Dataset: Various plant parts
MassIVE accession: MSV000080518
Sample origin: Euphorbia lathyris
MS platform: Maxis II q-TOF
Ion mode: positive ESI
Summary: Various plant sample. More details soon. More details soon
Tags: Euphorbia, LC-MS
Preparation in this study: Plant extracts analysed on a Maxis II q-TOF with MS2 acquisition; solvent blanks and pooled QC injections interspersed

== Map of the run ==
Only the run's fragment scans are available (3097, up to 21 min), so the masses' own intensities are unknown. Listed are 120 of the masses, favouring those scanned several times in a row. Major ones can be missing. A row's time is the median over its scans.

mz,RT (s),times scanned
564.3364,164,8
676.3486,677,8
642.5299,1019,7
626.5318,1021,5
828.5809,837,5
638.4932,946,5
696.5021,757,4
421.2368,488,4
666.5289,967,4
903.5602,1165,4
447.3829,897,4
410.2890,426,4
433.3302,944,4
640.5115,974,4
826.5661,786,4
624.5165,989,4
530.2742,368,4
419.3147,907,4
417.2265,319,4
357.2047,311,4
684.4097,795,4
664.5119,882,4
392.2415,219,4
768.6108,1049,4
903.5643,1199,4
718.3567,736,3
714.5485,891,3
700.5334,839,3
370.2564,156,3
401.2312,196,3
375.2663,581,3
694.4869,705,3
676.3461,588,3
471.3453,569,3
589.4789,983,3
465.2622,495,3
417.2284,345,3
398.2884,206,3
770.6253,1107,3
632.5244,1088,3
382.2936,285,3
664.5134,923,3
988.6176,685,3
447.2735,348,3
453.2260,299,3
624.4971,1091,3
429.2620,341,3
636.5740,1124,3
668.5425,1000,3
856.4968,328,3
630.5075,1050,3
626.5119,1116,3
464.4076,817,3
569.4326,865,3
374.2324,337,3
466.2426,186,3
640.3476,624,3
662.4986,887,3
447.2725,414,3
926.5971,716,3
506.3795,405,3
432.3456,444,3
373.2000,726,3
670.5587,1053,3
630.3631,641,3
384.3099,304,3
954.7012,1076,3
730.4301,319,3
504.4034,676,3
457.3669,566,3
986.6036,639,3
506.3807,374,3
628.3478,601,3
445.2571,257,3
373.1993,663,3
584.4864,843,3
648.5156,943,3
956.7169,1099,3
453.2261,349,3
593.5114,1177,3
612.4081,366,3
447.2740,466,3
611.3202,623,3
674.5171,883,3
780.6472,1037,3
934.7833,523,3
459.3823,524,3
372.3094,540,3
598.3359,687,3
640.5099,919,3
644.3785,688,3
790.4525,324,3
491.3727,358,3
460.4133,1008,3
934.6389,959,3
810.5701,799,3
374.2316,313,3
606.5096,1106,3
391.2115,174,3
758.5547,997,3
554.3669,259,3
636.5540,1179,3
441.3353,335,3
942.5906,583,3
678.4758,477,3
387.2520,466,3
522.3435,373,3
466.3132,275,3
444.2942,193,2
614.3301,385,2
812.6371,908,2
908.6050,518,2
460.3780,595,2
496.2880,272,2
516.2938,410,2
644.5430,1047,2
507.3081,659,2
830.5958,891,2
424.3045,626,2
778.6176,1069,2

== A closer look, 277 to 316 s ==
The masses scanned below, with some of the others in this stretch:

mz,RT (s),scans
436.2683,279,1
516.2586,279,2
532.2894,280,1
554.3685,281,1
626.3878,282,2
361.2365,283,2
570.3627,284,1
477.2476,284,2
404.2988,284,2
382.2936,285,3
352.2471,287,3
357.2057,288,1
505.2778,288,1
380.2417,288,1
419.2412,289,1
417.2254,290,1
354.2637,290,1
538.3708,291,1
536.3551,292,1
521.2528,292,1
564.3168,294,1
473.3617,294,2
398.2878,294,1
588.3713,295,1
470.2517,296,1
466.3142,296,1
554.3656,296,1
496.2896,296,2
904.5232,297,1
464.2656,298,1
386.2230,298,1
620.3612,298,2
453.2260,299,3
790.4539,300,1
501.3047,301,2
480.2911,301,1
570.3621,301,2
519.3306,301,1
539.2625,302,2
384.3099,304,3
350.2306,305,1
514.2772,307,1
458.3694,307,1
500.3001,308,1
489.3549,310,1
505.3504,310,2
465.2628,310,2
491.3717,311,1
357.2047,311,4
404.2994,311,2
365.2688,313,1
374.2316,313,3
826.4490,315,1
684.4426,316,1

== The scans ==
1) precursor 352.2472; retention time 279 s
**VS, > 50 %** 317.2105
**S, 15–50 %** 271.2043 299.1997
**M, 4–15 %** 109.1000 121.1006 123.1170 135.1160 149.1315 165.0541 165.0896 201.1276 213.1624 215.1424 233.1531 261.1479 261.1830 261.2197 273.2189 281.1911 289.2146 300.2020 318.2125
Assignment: C20H34NO4+; most likely C20H30O4 as [M+NH4]+. No structure assigned.
Fragment ions: 317.2105: C20H29O3+ loss of H2O + NH3; 299.1997: C20H27O2+ loss of 2 H2O + NH3; 289.2146: C19H29O2+ loss of CH5NO2; 273.2189: C19H29O+ loss of CH5NO3; 271.2043: C19H27O+; 261.2197: C18H29O+ loss of C2H5NO3; 261.1830: C17H25O2+ loss of C3H9NO2; 233.1531: C15H21O2+ loss of C5H13NO2; 165.0896: C10H13O2+ loss of C10H21NO2; 165.0541: C9H9O3+ loss of C11H25NO; 135.1160: C10H15+; 123.1170: C9H15+; 109.1000: C8H13+

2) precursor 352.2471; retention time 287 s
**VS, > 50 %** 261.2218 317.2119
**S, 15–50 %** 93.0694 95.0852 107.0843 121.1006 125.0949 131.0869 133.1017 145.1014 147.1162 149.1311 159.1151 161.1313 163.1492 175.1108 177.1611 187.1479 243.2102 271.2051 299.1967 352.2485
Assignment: C20H34NO4+; most likely C20H30O4 as [M+NH4]+. No structure assigned.
Fragment ions: 352.2485: precursor; 271.2051: C19H27O+; 243.2102: C18H27+ loss of C2H7NO4; 187.1479: C14H19+ loss of C6H15NO4; 175.1108: C12H15O+ loss of C8H19NO3; 159.1151: C12H15+ loss of C8H19NO4; 147.1162: C11H15+; 125.0949: C8H13O+; 107.0843: C8H11+; 95.0852: C7H11+; 93.0694: C7H9+
Ranked candidates for C20H30O4 [M+NH4]+: Agathic acid, C=C1CCC2C(C)(C(=O)O)CCCC2(C)C1CCC(C)=CC(=O)O (15%); CC1(C(=O)O)CCCC2(C)C3CCC4CC3(CCC12)CC4C(=O)O (10%); other (75%)

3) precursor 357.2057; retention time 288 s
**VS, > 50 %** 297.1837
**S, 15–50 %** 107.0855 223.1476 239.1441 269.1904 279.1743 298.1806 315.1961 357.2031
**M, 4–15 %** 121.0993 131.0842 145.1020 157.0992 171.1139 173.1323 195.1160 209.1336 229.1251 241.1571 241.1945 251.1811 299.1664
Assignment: Tentative composition C22H29O4+. May be an in-source fragment.
Fragment ions: 357.2031: precursor; 297.1837: C20H25O2+ loss of C2H4O2; 279.1743: C20H23O+ loss of C2H6O3; 241.1945: C18H25+ loss of C4H4O4; 241.1571: C17H21O+ loss of C5H8O3; 223.1476: C17H19+ loss of C5H10O4; 195.1160: C15H15+ loss of C7H14O4; 173.1323: C13H17+ loss of C9H12O4; 131.0842: C10H11+; 107.0855: C8H11+

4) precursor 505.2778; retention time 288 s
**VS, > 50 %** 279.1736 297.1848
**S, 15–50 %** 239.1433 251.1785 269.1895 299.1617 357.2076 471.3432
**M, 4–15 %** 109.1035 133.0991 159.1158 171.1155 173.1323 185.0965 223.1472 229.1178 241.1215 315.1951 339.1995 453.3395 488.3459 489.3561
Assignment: Tentative composition C28H41O8+.
Fragment ions: 339.1995: C15H31O8+ loss of C13H10; 315.1951: C20H27O3+ loss of C8H14O5; 299.1617: C19H23O3+; 297.1848: C20H25O2+; 279.1736: C20H23O+; 269.1895: C19H25O+; 251.1785: C19H23+; 241.1215: C16H17O2+; 239.1433: C17H19O+; 223.1472: C17H19+; 173.1323: C13H17+; 171.1155: C13H15+; 159.1158: C12H15+

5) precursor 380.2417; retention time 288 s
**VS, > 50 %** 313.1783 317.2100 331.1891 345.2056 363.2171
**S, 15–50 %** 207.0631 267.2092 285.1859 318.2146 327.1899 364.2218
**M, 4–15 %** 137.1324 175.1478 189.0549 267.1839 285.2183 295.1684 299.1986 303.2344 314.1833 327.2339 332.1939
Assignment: C21H34NO5+; most likely C21H30O5 as [M+NH4]+. No structure assigned.
Fragment ions: 345.2056: C21H29O4+ loss of H2O + NH3; 331.1891: C20H27O4+; 317.2100: C20H29O3+ loss of CH5NO2; 313.1783: C20H25O3+; 299.1986: C20H27O2+; 295.1684: C20H23O2+; 285.2183: C20H29O+ loss of CH5NO4; 267.2092: C20H27+; 207.0631: C11H11O4+ loss of C10H23NO; 175.1478: C13H19+; 137.1324: C10H17+

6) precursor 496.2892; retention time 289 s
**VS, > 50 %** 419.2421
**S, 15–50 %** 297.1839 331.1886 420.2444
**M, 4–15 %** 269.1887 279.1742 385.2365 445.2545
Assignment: C26H42NO8+; most likely C26H38O8 as [M+NH4]+. No structure assigned.
Fragment ions: 419.2421: C24H35O6+ loss of C2H7NO2; 385.2365: C24H33O4+; 331.1886: C20H27O4+ loss of C6H15NO4; 269.1887: C19H25O+

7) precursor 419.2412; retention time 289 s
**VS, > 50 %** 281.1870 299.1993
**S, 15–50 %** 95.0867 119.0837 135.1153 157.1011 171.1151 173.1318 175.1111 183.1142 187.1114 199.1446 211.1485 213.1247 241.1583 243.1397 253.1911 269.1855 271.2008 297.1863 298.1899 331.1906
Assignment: Tentative composition C24H35O6+. This scan alone may not settle the call.

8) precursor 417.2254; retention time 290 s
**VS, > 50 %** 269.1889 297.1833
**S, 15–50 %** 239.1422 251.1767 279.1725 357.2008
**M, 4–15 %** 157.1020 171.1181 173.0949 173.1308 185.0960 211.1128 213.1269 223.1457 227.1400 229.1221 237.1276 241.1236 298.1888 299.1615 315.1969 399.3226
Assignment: C24H33O6+; most likely C24H32O6 as [M+H]+. No structure assigned.
Fragment ions: 299.1615: C19H23O3+ loss of C5H10O3; 297.1833: C20H25O2+ loss of C4H8O4; 279.1725: C20H23O+ loss of C4H10O5; 269.1889: C19H25O+ loss of C5H8O5; 251.1767: C19H23+ loss of C5H10O6; 239.1422: C17H19O+ loss of C7H14O5; 237.1276: C17H17O+ loss of C7H16O5; 229.1221: C15H17O2+ loss of C9H16O4; 223.1457: C17H19+ loss of C7H14O6; 213.1269: C15H17O+; 185.0960: C13H13O+; 173.1308: C13H17+; 173.0949: C12H13O+

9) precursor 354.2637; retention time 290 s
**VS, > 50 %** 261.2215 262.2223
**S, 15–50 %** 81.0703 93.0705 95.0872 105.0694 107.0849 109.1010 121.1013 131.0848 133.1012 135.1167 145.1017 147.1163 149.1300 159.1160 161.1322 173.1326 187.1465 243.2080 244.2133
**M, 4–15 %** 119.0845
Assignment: Composition C20H36NO4+; not identified further. This scan alone may not settle the call.
Fragment ions: 261.2215: C18H29O+ loss of C2H7NO3; 243.2080: C18H27+; 187.1465: C14H19+; 173.1326: C13H17+; 159.1160: C12H15+; 147.1163: C11H15+; 135.1167: C10H15+; 131.0848: C10H11+; 119.0845: C9H11+; 109.1010: C8H13+; 107.0849: C8H11+; 105.0694: C8H9+; 81.0703: C6H9+

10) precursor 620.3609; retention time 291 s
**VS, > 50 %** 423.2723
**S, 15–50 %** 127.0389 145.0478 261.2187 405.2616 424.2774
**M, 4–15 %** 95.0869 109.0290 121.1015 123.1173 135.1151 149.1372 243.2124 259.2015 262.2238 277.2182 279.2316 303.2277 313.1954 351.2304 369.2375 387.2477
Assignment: C30H54NO12+; most likely C30H50O12 as [M+NH4]+. No structure assigned.
Fragment ions: 423.2723: C24H39O6+ loss of C6H15NO6; 313.1954: C24H25+; 279.2316: C18H31O2+; 261.2187: C18H29O+; 145.0478: C6H9O4+; 135.1151: C10H15+; 127.0389: C6H7O3+
Ranked candidates for C30H50O12 [M+NH4]+: CCC=CCC=CCC=CCCCCCCCC(=O)OCC1(OC2OC(CO)C(O)C(O)C2O)OC(CO)C(O)C1O (6%); CCC=CCC=CCC=CCCCCCCCC(=O)OCC1OC(CO)(OC2OC(CO)C(O)C(O)C2O)C(O)C1O (5%); CCC=CCC=CCC=CCCCCCCCC(=O)OCC1OC(OC2(CO)OC(CO)C(O)C2O)C(O)C(O)C1O (5%); other (84%)

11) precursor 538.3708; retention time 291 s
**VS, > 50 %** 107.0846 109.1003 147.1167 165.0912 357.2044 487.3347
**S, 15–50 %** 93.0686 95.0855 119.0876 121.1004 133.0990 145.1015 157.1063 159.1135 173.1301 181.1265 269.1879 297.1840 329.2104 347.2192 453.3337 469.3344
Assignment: Tentative composition C30H52NO7+. This scan alone may not settle the call.

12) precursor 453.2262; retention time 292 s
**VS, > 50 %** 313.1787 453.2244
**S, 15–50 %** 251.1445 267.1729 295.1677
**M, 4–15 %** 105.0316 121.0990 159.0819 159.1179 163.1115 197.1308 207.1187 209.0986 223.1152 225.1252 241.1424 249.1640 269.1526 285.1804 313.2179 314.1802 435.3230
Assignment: C27H33O6+; most likely C27H32O6 as [M+H]+. No structure assigned.
Fragment ions: 453.2244: precursor; 313.1787: C20H25O3+ loss of C7H8O3; 295.1677: C20H23O2+ loss of C7H10O4; 269.1526: C18H21O2+ loss of C9H12O4; 267.1729: C19H23O+ loss of C8H10O5; 249.1640: C19H21+; 241.1424: C13H21O4+; 225.1252: C16H17O+; 223.1152: C9H19O6+; 197.1308: C15H17+; 163.1115: C11H15O+

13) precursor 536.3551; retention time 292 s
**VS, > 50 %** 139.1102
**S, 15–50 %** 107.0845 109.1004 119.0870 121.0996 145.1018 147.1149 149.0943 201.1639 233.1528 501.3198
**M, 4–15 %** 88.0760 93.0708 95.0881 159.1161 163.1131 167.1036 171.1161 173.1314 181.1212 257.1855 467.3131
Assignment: C30H50NO7+; most likely C30H46O7 as [M+NH4]+. No structure assigned.
Fragment ions: 501.3198: C30H45O6+ loss of H2O + NH3; 233.1528: C15H21O2+; 201.1639: C15H21+; 181.1212: C11H17O2+; 173.1314: C13H17+; 171.1161: C13H15+; 159.1161: C12H15+; 149.0943: C10H13O+; 147.1149: C11H15+; 139.1102: C9H15O+; 109.1004: C8H13+; 107.0845: C8H11+

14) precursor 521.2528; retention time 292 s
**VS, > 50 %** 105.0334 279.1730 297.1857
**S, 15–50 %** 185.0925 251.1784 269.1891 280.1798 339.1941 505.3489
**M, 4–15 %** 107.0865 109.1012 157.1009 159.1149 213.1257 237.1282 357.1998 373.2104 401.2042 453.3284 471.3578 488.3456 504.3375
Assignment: Tentative composition C31H37O7+.
Fragment ions: 339.1941: C22H27O3+ loss of C9H10O4; 280.1798: C20H24O+•; 279.1730: C20H23O+; 269.1891: C19H25O+; 251.1784: C19H23+; 213.1257: C15H17O+; 159.1149: C12H15+; 157.1009: C12H13+; 109.1012: C8H13+; 105.0334: C7H5O+

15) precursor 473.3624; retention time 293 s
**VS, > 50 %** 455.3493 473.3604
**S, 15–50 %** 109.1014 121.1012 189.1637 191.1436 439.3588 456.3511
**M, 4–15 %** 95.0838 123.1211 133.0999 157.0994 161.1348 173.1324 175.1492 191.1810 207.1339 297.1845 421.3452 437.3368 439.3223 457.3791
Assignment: Composition C30H49O4+; not identified further.

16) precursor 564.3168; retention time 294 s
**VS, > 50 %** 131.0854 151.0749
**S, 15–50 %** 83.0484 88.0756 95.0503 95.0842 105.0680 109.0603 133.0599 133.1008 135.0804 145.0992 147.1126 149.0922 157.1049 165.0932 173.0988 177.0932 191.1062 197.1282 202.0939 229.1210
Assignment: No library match. Formula: undetermined. Small ions: 135.0804 C9H11O+, 131.0854 C10H11+, 95.0842 C7H11+, 88.0756 C4H10NO+.

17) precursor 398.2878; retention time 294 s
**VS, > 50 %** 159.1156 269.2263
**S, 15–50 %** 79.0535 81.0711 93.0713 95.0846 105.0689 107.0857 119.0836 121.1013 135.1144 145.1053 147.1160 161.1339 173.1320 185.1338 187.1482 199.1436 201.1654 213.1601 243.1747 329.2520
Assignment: Composition C22H40NO5+; not identified further.
Fragment ions: 269.2263: C20H29+; 187.1482: C14H19+; 173.1320: C13H17+; 159.1156: C12H15+; 147.1160: C11H15+; 107.0857: C8H11+; 105.0689: C8H9+; 95.0846: C7H11+; 79.0535: C6H7+

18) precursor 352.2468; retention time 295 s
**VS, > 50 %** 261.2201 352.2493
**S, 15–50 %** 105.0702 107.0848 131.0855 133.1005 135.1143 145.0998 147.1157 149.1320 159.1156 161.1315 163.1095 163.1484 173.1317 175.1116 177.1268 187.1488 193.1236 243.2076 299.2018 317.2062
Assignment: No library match. Ranked ion formulas (unconfirmed): C20H34NO4+ 0.60. Assuming C20H34NO4+: fragments: 261.2201 C18H29O+, 177.1268 C12H17O+, 175.1116 C12H15O+, 173.1317 C13H17+, 159.1156 C12H15+, 147.1157 C11H15+, 145.0998 C11H13+, 131.0855 C10H11+, 107.0848 C8H11+, 105.0702 C8H9+.

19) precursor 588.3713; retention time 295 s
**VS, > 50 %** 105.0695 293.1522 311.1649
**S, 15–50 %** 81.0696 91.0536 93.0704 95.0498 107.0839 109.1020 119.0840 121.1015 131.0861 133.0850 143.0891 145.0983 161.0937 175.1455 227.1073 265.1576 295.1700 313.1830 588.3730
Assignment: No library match. Formula: undetermined. Small ions: 105.0695 C8H9+, 93.0704 C7H9+, 91.0536 C7H7+, 81.0696 C6H9+. Commonly read as 91.0536 (benzyl or tropylium), though other structures fit.

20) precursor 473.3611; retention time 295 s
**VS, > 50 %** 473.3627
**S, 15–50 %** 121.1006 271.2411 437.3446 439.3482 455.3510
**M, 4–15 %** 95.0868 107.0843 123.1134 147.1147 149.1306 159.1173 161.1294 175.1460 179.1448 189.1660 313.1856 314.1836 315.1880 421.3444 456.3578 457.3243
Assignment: Composition C30H49O4+; not identified further. This scan alone may not settle the call.

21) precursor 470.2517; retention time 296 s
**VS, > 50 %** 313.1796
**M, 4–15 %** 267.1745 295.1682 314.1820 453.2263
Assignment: Comes out with scan 12, and together they fit one molecule, C27H32O6, as [M+H]+ there and [M+NH4]+ here. So this ion is probably C27H36NO6+.
Fragment ions: 453.2263: C27H33O6+ loss of NH3; 313.1796: C20H25O3+ loss of C7H11NO3; 295.1682: C20H23O2+ loss of C7H13NO4; 267.1745: C19H23O+

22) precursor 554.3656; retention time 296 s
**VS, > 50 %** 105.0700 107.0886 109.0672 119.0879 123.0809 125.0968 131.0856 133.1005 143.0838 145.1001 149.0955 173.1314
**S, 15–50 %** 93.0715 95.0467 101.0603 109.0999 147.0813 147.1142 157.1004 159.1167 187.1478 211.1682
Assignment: C30H52NO8+; most likely C30H48O8 as [M+NH4]+. No structure assigned.

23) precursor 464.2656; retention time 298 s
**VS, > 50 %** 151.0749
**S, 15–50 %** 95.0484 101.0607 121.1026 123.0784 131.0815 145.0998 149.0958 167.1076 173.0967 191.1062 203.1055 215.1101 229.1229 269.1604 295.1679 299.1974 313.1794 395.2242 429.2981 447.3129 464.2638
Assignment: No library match. Formula: undetermined. Small ions: 149.0958 C10H13O+, 145.0998 C11H13+.

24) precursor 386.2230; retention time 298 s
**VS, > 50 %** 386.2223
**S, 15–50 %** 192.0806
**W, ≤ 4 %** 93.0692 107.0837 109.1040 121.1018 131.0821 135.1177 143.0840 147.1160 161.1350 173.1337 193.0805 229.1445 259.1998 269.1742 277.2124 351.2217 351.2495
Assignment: C25H28N3O+; most likely C25H27N3O as [M+H]+. No structure assigned. This scan alone may not settle the call.
Fragment ions: 386.2223: precursor; 269.1742: C18H23NO+•; 192.0806: C14H10N+ loss of C11H18N2O; 147.1160: C11H15+; 143.0840: C11H11+; 93.0692: C7H9+
Ranked candidates for C25H27N3O [M+H]+: CCCCC1=NC2(CCCC2)C(=O)N1Cc1ccc(-c2ccccc2C#N)cc1 (36%); CCCCc1nc(C(C)C)cc(=O)n1Cc1ccc(-c2ccccc2C#N)cc1 (4%); CCCCc1nc(C)c(CC)c(=O)n1Cc1ccc(-c2ccccc2C#N)cc1 (3%); other (57%)

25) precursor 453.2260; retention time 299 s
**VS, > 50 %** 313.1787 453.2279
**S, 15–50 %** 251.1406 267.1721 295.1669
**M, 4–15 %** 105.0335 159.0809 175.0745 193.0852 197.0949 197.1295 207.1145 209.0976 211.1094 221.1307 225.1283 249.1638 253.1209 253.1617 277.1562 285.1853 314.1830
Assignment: C27H33O6+; most likely C27H32O6 as [M+H]+. No structure assigned.
Fragment ions: 453.2279: precursor; 313.1787: C20H25O3+ loss of C7H8O3; 295.1669: C20H23O2+ loss of C7H10O4; 277.1562: C20H21O+ loss of C7H12O5; 267.1721: C19H23O+ loss of C8H10O5; 253.1617: C11H25O6+; 253.1209: C17H17O2+; 251.1406: C18H19O+; 249.1638: C19H21+; 221.1307: C17H17+; 211.1094: C15H15O+; 207.1145: C16H15+; 197.0949: C14H13O+; 193.0852: C11H13O3+; 175.0745: C11H11O2+; 105.0335: C7H5O+

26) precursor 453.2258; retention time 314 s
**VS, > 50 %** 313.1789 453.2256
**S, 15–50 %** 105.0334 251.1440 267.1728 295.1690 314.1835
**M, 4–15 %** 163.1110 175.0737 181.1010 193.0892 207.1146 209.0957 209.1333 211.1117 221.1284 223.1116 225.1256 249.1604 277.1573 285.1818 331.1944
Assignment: C27H33O6+; most likely C27H32O6 as [M+H]+. No structure assigned.
Fragment ions: 453.2256: precursor; 313.1789: C20H25O3+ loss of C7H8O3; 295.1690: C20H23O2+ loss of C7H10O4; 285.1818: C19H25O2+ loss of C8H8O4; 277.1573: C20H21O+ loss of C7H12O5; 267.1728: C19H23O+ loss of C8H10O5; 225.1256: C16H17O+; 223.1116: C16H15O+; 211.1117: C15H15O+; 209.0957: C15H13O+; 207.1146: C16H15+; 181.1010: C14H13+; 175.0737: C11H11O2+; 163.1110: C11H15O+; 105.0334: C7H5O+

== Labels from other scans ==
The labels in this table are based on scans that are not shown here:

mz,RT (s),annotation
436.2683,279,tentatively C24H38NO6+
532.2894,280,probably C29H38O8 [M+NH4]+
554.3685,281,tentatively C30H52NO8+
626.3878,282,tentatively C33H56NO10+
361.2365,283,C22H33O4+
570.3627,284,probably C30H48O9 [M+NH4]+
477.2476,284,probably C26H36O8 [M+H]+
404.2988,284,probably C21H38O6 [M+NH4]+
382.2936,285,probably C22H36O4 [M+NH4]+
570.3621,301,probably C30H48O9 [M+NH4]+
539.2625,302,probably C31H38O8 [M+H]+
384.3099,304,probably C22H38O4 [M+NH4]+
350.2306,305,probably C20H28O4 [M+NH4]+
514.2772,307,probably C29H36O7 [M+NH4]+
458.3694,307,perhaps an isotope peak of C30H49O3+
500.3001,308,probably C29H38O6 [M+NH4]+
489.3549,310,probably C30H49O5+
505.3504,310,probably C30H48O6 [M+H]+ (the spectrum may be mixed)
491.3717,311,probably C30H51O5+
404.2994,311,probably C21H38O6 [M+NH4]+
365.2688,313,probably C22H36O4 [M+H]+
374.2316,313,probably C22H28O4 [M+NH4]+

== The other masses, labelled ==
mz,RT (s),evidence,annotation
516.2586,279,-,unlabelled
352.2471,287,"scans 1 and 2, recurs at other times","probably C20H30O4 [M+NH4]+ (perhaps background, or a peak's tail)"
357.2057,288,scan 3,tentatively C22H29O4+
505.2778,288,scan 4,tentatively C28H41O8+
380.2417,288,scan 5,probably C21H30O5 [M+NH4]+
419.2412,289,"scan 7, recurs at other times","tentatively C24H35O6+ (perhaps background, or a peak's tail)"
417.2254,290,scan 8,probably C24H32O6 [M+H]+
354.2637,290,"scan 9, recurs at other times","probably C20H36NO4+ (perhaps background, or a peak's tail)"
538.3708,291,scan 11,tentatively C30H52NO7+
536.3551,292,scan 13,probably C30H46O7 [M+NH4]+
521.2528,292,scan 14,tentatively C31H37O7+
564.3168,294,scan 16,unlabelled
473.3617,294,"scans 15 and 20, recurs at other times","probably C30H49O4+ (perhaps background, or a peak's tail)"
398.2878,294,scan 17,C22H40NO5+
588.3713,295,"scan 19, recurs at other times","unlabelled (perhaps background, or a peak's tail)"
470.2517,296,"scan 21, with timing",probably [M+NH4]+ of the molecule that gives 453.2260 (C27H32O6)
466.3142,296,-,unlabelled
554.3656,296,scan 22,probably C30H48O8 [M+NH4]+
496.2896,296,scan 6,probably C26H38O8 [M+NH4]+
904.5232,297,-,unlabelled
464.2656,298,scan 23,unlabelled
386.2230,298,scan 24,probably C25H27N3O [M+H]+
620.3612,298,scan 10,probably C30H50O12 [M+NH4]+
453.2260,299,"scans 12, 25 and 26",probably C27H32O6 [M+H]+
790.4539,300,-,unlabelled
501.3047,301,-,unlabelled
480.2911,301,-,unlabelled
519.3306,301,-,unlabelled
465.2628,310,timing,probably [M+H-H2O]+ of the molecule that gives 500.3001 (C29H38O6)
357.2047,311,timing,probably [M+H]+ of the molecule that gives 374.2316 (C22H28O4)
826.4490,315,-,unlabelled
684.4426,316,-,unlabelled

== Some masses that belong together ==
- At 299 s, 2 masses probably come from one molecule, C27H32O6: 453.2260 [M+H]+ and 470.2517 [M+NH4]+.
- At 308 s, 2 masses probably come from one molecule, C29H38O6: 500.3001 [M+NH4]+ and 465.2628 [M+H-H2O]+.
- At 313 s, 2 masses probably come from one molecule, C22H28O4: 374.2316 [M+NH4]+ and 357.2047 [M+H]+.